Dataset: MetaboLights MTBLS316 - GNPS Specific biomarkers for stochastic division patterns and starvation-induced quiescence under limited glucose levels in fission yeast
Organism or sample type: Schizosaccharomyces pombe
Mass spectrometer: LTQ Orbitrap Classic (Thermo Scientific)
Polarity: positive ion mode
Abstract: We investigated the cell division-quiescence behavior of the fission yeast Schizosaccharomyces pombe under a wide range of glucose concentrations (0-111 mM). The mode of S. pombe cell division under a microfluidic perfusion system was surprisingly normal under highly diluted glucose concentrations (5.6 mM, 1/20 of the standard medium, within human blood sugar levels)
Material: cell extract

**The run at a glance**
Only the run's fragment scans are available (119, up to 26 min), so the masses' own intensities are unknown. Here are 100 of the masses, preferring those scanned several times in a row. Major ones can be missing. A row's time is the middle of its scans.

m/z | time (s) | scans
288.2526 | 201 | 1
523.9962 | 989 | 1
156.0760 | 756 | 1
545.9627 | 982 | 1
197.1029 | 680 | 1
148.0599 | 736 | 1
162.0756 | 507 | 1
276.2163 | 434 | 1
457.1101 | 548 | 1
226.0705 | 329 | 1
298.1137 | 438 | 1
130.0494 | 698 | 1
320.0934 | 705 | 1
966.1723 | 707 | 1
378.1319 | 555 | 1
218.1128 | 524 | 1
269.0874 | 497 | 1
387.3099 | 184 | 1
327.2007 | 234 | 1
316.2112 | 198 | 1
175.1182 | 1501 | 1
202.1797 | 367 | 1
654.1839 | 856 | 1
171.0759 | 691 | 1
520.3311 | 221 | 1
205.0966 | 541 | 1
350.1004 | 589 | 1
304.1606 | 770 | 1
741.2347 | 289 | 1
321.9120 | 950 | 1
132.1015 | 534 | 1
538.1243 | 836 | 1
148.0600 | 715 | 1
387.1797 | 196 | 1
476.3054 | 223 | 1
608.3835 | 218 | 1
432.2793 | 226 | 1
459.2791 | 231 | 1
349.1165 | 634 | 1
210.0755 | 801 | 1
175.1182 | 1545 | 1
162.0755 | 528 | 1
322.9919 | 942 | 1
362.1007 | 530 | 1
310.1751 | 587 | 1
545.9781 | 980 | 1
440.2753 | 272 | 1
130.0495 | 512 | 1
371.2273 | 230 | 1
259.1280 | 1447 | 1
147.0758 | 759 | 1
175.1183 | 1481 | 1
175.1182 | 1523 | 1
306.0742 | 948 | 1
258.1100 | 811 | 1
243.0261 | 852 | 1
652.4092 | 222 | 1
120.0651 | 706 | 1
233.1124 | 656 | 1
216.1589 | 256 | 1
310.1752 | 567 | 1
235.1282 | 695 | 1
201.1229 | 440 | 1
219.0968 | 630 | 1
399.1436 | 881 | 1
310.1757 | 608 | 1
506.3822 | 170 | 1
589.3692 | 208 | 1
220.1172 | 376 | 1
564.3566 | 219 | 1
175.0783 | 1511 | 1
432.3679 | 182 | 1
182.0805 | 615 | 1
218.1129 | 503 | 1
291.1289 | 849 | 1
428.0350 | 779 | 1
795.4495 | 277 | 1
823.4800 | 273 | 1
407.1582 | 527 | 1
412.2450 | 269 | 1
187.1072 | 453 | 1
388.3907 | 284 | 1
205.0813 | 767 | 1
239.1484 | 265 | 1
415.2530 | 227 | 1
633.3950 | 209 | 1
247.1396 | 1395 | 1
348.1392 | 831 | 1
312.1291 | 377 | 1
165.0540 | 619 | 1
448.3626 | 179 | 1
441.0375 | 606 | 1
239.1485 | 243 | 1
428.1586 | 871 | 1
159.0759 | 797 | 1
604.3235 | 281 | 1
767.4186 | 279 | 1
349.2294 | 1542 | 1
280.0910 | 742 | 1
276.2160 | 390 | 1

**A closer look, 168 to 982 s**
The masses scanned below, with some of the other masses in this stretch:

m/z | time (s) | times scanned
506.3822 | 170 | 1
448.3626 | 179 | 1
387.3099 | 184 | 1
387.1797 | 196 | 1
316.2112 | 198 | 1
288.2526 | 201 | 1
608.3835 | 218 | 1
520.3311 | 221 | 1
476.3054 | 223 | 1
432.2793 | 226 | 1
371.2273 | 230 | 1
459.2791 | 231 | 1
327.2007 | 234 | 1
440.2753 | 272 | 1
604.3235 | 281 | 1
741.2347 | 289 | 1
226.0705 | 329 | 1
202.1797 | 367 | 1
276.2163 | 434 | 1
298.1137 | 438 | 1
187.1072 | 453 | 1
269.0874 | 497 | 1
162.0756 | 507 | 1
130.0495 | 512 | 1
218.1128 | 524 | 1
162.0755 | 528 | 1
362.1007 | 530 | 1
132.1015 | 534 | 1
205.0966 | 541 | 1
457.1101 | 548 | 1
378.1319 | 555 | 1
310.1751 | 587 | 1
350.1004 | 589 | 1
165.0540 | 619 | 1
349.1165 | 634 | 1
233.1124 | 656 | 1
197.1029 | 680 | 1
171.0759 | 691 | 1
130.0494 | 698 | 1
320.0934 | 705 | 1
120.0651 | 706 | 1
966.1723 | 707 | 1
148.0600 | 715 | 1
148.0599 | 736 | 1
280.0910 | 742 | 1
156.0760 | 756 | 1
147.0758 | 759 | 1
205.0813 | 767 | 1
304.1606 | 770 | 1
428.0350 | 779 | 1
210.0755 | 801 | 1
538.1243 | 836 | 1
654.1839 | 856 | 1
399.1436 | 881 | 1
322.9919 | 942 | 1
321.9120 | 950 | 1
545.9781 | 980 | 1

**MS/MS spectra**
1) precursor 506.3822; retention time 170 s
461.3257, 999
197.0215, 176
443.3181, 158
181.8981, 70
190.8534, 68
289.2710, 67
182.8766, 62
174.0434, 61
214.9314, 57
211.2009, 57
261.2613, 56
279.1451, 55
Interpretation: Best ion formula, uncertain: C30H52NO5+. Confidence 0.70.
Assigned peaks:
- 461.3257 C28H45O5+
- 289.2710 C17H37O3+

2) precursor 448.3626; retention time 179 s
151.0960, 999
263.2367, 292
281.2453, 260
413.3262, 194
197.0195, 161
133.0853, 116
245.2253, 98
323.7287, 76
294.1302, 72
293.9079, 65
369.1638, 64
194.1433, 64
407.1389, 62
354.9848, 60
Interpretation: Mass differences fit H2O + NH3 to 413.3262. Tentative formulas, best first: C24H50NO6+ 0.13. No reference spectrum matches.

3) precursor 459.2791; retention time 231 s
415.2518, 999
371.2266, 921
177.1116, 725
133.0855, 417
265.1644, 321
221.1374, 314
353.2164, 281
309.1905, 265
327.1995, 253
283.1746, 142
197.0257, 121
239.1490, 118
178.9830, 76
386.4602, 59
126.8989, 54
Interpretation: [M+H]+ of C20H42O11. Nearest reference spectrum decaethylene glycol, OCCOCCOCCOCCOCCOCCOCCOCCOCCOCCO; the fit is partial, so an isomer is as likely. Belongs to Organic oxygen compounds / Organooxygen compounds.
Assigned peaks:
- 415.2518 C18H39O10+
- 371.2266 C16H35O9+
- 353.2164 C16H33O8+
- 327.1995 C14H31O8+
- 309.1905 C14H29O7+
- 283.1746 C12H27O7+
- 265.1644 C12H25O6+
- 239.1490 C10H23O6+
- 221.1374 C10H21O5+
- 177.1116 C8H17O4+
- 133.0855 C6H13O3+

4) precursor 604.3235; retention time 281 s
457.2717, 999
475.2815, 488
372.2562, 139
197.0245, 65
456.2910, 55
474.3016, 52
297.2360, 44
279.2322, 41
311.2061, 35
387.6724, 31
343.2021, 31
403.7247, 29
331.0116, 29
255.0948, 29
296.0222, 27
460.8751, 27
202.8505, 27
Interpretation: Mass differences fit C5H7NO3 to 475.2815. Tentative formulas, best first: C29H51NO10P+ 0.15. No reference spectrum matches.

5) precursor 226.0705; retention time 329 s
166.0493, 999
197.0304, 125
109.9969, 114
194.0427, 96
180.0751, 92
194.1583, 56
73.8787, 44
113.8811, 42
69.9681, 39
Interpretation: Mass differences fit C2H4O2 to 166.0493. Tentative formulas, best first: C10H12NO5+ 0.77. Top candidate: [M+H]+ of C10H11NO5. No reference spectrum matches.

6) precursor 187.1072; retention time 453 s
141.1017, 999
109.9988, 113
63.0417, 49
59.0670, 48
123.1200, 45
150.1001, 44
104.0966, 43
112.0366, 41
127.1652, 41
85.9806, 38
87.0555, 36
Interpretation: Ion C8H15N2O3+, likely [M+H]+ of C8H14N2O3; structure open. Confidence 0.88. Class: Carboxylic acids and derivatives.
Assigned peaks:
- 141.1017 C7H13N2O+

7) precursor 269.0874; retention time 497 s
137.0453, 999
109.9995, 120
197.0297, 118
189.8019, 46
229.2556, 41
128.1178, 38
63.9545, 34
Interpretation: Ion C10H13N4O5+, likely [M+H]+ of C10H12N4O5; structure open. Confidence 0.93.
Assigned peaks:
- 197.0297 C6H5N4O4+
- 137.0453 C5H5N4O+
Chance of each structure for C10H12N4O5 [M+H]+:
- Inosine, O=c1nc[nH]c2c1ncn2C1OC(CO)C(O)C1O (0.30)
- Allopurinol riboside, OCC1OC(n2ncc3c(O)ncnc32)C(O)C1O (0.08)
- not listed (0.62)

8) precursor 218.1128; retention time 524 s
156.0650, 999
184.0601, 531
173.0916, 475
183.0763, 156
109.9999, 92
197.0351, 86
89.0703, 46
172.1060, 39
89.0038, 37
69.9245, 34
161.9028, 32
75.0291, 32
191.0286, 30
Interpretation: Ion C8H16N3O4+, likely [M+H]+ of C8H15N3O4; structure open. Confidence 0.99. Class: Carboxylic acids and derivatives.
Assigned peaks:
- 183.0763 C8H11N2O3+
- 173.0916 C7H13N2O3+
- 156.0650 C7H10NO3+
- 89.0703 C3H9N2O+
Chance of each structure for C8H15N3O4 [M+H]+:
- Alanyl-l-glutamine, CC(N)C(=O)NC(CCC(N)=O)C(=O)O (0.06)
- CC(NC(CCC(N)=O)C(=O)O)C(N)=O (0.05)
- not listed (0.89)

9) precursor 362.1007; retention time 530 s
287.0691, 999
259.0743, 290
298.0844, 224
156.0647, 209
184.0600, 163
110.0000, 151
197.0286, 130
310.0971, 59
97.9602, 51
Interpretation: Mass differences fit CH2O2 + H2O to 298.0844, C2H5NO2 to 287.0691. Tentative formulas, best first: C13H20N3O7S+ 0.16. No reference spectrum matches.

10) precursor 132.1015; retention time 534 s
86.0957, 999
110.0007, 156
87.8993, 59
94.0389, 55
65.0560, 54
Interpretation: Ion C6H14NO2+, likely [M+H]+ of C6H13NO2; structure open. Confidence 0.98. Class: Carboxylic acids and derivatives.
Assigned peaks:
- 86.0957 C5H12N+
Chance of each structure for C6H13NO2 [M+H]+:
- Isoleucine, CCC(C)C(N)C(=O)O (0.27)
- Leucine, CC(C)CC(N)C(=O)O (0.05)
- not listed (0.68)

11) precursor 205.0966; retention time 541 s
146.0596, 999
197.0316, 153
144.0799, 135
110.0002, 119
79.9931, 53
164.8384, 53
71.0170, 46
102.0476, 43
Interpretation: Ion C11H13N2O2+, likely [M+H]+ of C11H12N2O2; structure open. Confidence 0.95.
Assigned peaks:
- 146.0596 C9H8NO+
- 144.0799 C10H10N+
Chance of each structure for C11H12N2O2 [M+H]+:
- Tryptophan, NC(Cc1c[nH]c2ccccc12)C(=O)O (0.31)
- not listed (0.69)

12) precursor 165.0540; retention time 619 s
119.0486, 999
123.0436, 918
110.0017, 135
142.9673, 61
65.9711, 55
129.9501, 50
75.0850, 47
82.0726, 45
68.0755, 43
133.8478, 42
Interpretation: Ion formula C9H9O3+; adduct and structure open. Confidence 0.98.
Assigned peaks:
- 123.0436 C7H7O2+
- 119.0486 C8H7O+

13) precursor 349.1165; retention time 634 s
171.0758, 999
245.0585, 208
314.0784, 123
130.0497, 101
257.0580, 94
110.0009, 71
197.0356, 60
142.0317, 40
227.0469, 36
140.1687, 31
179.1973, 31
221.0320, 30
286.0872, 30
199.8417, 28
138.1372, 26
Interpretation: Best ion formula, uncertain: C12H21N4O6S+. Confidence 0.62.
Assigned peaks:
- 314.0784 C12H16N3O5S+
- 257.0580 C10H13N2O4S+
- 245.0585 C9H13N2O4S+
- 171.0758 C7H11N2O3+
- 130.0497 C5H8NO3+

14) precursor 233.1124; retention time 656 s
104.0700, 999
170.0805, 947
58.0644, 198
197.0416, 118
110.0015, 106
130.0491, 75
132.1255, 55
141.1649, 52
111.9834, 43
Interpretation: Ion C9H17N2O5+, likely [M+H]+ of C9H16N2O5; structure open. Confidence 0.99. Class: Carboxylic acids and derivatives.
Assigned peaks:
- 170.0805 C8H12NO3+
- 130.0491 C5H8NO3+
- 104.0700 C4H10NO2+
- 58.0644 C3H8N+
Chance of each structure for C9H16N2O5 [M+H]+:
- gamma-Glutamyl-2-aminobutyric acid, CCC(NC(=O)CCC(N)C(=O)O)C(=O)O (0.12)
- not listed (0.88)

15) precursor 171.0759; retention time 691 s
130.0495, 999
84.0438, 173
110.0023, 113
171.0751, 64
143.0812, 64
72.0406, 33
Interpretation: Ion formula C7H11N2O3+; adduct and structure open. Confidence 0.99.
Assigned peaks:
- 171.0751 C7H11N2O3+ precursor
- 143.0812 C6H11N2O2+
- 130.0495 C5H8NO3+
- 84.0438 C4H6NO+

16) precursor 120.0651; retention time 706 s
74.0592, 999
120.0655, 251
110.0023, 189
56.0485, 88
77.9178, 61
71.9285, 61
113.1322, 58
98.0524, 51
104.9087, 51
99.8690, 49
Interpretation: Mass differences fit CH2O2 to 74.0592. Tentative formulas, best first: C4H10NO3+ 0.84. Top candidate: [M+H]+ of C4H9NO3. Assuming C4H10NO3+: assigned ions: 74.0592 C3H8NO+, 56.0485 C3H6N+. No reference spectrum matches.

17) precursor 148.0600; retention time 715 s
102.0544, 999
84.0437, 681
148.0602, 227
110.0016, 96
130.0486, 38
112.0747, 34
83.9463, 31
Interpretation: [M+H]+ of C5H9NO4, probably glutamic acid, NC(CCC(=O)O)C(=O)O. Confidence 0.90. Class: Carboxylic acids and derivatives.
Assigned peaks:
- 148.0602 C5H10NO4+ precursor
- 102.0544 C4H8NO2+
- 84.0437 C4H6NO+
Chance of each structure for C5H9NO4 [M+H]+:
- glutamic acid, NC(CCC(=O)O)C(=O)O (0.90)
- not listed (0.10)

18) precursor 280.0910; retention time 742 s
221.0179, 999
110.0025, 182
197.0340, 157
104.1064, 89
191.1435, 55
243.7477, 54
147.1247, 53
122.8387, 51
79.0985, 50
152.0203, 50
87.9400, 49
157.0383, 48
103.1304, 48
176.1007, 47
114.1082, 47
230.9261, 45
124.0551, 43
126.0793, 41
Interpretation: Glycero-3-phosphocholine, C[N+](C)(C)CCOP(=O)([O-])OCC(O)CO or a close isomer (C8H20NO6P, [M+Na]+). Confidence 1.00.
Assigned peaks:
- 221.0179 C5H11NaO6P+
- 104.1064 C5H14NO+
Chance of each structure for C8H20NO6P [M+Na]+:
- Glycero-3-phosphocholine, C[N+](C)(C)CCOP(=O)([O-])OCC(O)CO (0.33)
- beta-glycerylphosphocholine, C[N+](C)(C)CCOP(=O)([O-])OC(CO)CO (0.08)
- not listed (0.59)

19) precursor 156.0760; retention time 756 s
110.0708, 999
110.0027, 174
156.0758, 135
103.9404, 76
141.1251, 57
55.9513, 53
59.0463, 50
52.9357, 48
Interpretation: Ion C6H10N3O2+, likely [M+H]+ of C6H9N3O2; structure open. Confidence 0.98.
Assigned peaks:
- 156.0758 C6H10N3O2+ precursor
- 110.0708 C5H8N3+
Chance of each structure for C6H9N3O2 [M+H]+:
- histidine, NC(Cc1c[nH]cn1)C(=O)O (0.49)
- Cc1ncc(N)n1CC(=O)O (in silico) (0.05)
- 3-(1-Pyrazolyl)-alanine, NC(Cn1cccn1)C(=O)O (0.03)
- not listed (0.43)

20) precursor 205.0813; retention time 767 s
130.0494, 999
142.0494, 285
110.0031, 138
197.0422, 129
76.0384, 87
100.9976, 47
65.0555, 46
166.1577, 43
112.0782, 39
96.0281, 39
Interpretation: Ion C7H13N2O5+, likely [M+H]+ of C7H12N2O5; structure open. Confidence 0.99. Class: Carboxylic acids and derivatives.
Assigned peaks:
- 142.0494 C6H8NO3+
- 130.0494 C5H8NO3+
- 100.9976 C2HN2O3+
- 76.0384 C2H6NO2+
Chance of each structure for C7H12N2O5 [M+H]+:
- Glutamylglycine, NC(CCC(=O)NCC(=O)O)C(=O)O (0.11)
- not listed (0.89)

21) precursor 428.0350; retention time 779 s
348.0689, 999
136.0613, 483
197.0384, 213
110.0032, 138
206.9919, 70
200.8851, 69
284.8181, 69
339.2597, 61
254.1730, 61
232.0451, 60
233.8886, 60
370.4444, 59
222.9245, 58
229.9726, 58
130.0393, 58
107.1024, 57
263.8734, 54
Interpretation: [M+H]+ of C10H15N5O10P2; best candidate, uncertain: Adenosine 5'-diphosphate, Nc1ncnc2c1ncn2C1OC(COP(=O)(O)OP(=O)(O)O)C(O)C1O. Confidence 0.63. Class: Purine nucleotides.
Assigned peaks:
- 348.0689 C10H15N5O7P+
- 136.0613 C5H6N5+
- 130.0393 C7H4N3+
Chance of each structure for C10H15N5O10P2 [M+H]+:
- Adenosine 5'-diphosphate, Nc1ncnc2c1ncn2C1OC(COP(=O)(O)OP(=O)(O)O)C(O)C1O (0.63)
- Adenosine 3',5'-diphosphate, Nc1ncnc2c1ncn2C1OC(COP(=O)(O)O)C(OP(=O)(O)O)C1O (0.04)
- not listed (0.33)

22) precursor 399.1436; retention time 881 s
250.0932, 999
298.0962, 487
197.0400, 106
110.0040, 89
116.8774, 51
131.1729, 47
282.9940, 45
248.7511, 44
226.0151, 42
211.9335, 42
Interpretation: Ion formula C15H23N6O5S+; adduct and structure open. Confidence 1.00. Class: 5'-deoxyribonucleosides.
Assigned peaks:
- 298.0962 C11H16N5O3S+
- 250.0932 C10H12N5O3+
- 226.0151 C9H8NO4S+

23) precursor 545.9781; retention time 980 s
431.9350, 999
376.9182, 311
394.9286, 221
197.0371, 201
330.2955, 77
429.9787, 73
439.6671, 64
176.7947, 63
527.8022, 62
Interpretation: [M+Na]+ of C10H16N5O14P3, probably Guanosine triphosphate, Nc1nc2c(ncn2C2OC(COP(=O)(O)OP(=O)(O)OP(=O)(O)O)C(O)C2O)c(=O)[nH]1. Confidence 0.87. Class: Purine nucleotides.
Chance of each structure for C10H16N5O14P3 [M+Na]+:
- Guanosine triphosphate, Nc1nc2c(ncn2C2OC(COP(=O)(O)OP(=O)(O)OP(=O)(O)O)C(O)C2O)c(=O)[nH]1 (0.87)
- not listed (0.13)

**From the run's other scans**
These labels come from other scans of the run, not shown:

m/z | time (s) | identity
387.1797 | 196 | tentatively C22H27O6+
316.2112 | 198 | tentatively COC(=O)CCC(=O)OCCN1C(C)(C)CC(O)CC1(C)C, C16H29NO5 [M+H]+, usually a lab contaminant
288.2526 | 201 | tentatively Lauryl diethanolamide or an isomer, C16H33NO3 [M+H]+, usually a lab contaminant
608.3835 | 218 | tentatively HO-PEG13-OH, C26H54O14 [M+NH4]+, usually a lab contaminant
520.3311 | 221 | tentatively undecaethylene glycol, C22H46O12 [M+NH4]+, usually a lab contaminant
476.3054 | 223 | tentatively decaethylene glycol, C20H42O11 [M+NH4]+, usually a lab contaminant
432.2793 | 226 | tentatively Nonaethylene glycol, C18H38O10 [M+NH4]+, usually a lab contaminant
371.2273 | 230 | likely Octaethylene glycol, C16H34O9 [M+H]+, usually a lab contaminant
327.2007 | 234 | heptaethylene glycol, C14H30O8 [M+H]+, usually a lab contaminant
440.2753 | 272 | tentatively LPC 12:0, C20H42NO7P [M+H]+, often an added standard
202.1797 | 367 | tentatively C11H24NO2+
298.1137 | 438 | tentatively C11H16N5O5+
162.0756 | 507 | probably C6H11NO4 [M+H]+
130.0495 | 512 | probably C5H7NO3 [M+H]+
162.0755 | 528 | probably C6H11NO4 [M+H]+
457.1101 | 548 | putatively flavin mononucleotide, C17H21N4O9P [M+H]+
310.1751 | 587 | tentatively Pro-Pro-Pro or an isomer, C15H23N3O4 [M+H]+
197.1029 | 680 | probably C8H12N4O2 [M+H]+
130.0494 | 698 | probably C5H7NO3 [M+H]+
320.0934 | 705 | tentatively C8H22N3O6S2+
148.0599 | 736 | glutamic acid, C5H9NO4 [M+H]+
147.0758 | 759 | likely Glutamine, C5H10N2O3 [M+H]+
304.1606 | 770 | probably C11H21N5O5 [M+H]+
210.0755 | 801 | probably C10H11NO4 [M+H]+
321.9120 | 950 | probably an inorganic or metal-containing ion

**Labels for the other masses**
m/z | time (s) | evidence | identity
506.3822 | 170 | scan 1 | tentatively C30H52NO5+
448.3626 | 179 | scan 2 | unknown
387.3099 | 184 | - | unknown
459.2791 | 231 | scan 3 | tentatively decaethylene glycol or an isomer, C20H42O11 [M+H]+, usually a lab contaminant
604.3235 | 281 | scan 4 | unknown
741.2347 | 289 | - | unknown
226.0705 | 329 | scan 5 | unknown
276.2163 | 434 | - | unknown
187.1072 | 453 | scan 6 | probably C8H14N2O3 [M+H]+
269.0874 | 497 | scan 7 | probably C10H12N4O5 [M+H]+
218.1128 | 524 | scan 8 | probably C8H15N3O4 [M+H]+
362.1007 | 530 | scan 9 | unknown
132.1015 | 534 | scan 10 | probably C6H13NO2 [M+H]+
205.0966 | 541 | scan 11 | probably C11H12N2O2 [M+H]+
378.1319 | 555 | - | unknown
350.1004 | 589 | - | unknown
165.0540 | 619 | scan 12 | C9H9O3+
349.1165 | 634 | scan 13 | tentatively C12H21N4O6S+
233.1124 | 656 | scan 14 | probably C9H16N2O5 [M+H]+
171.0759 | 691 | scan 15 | C7H11N2O3+
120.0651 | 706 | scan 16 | unknown
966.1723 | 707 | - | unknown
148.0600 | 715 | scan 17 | likely glutamic acid, C5H9NO4 [M+H]+
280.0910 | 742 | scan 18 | Glycero-3-phosphocholine or an isomer, C8H20NO6P [M+Na]+
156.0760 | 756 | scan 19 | probably C6H9N3O2 [M+H]+
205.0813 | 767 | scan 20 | probably C7H12N2O5 [M+H]+
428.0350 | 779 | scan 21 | tentatively Adenosine 5'-diphosphate, C10H15N5O10P2 [M+H]+
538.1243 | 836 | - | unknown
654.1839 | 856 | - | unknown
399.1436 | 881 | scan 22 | C15H23N6O5S+
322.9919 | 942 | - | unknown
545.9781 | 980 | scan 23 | likely Guanosine triphosphate, C10H16N5O14P3 [M+Na]+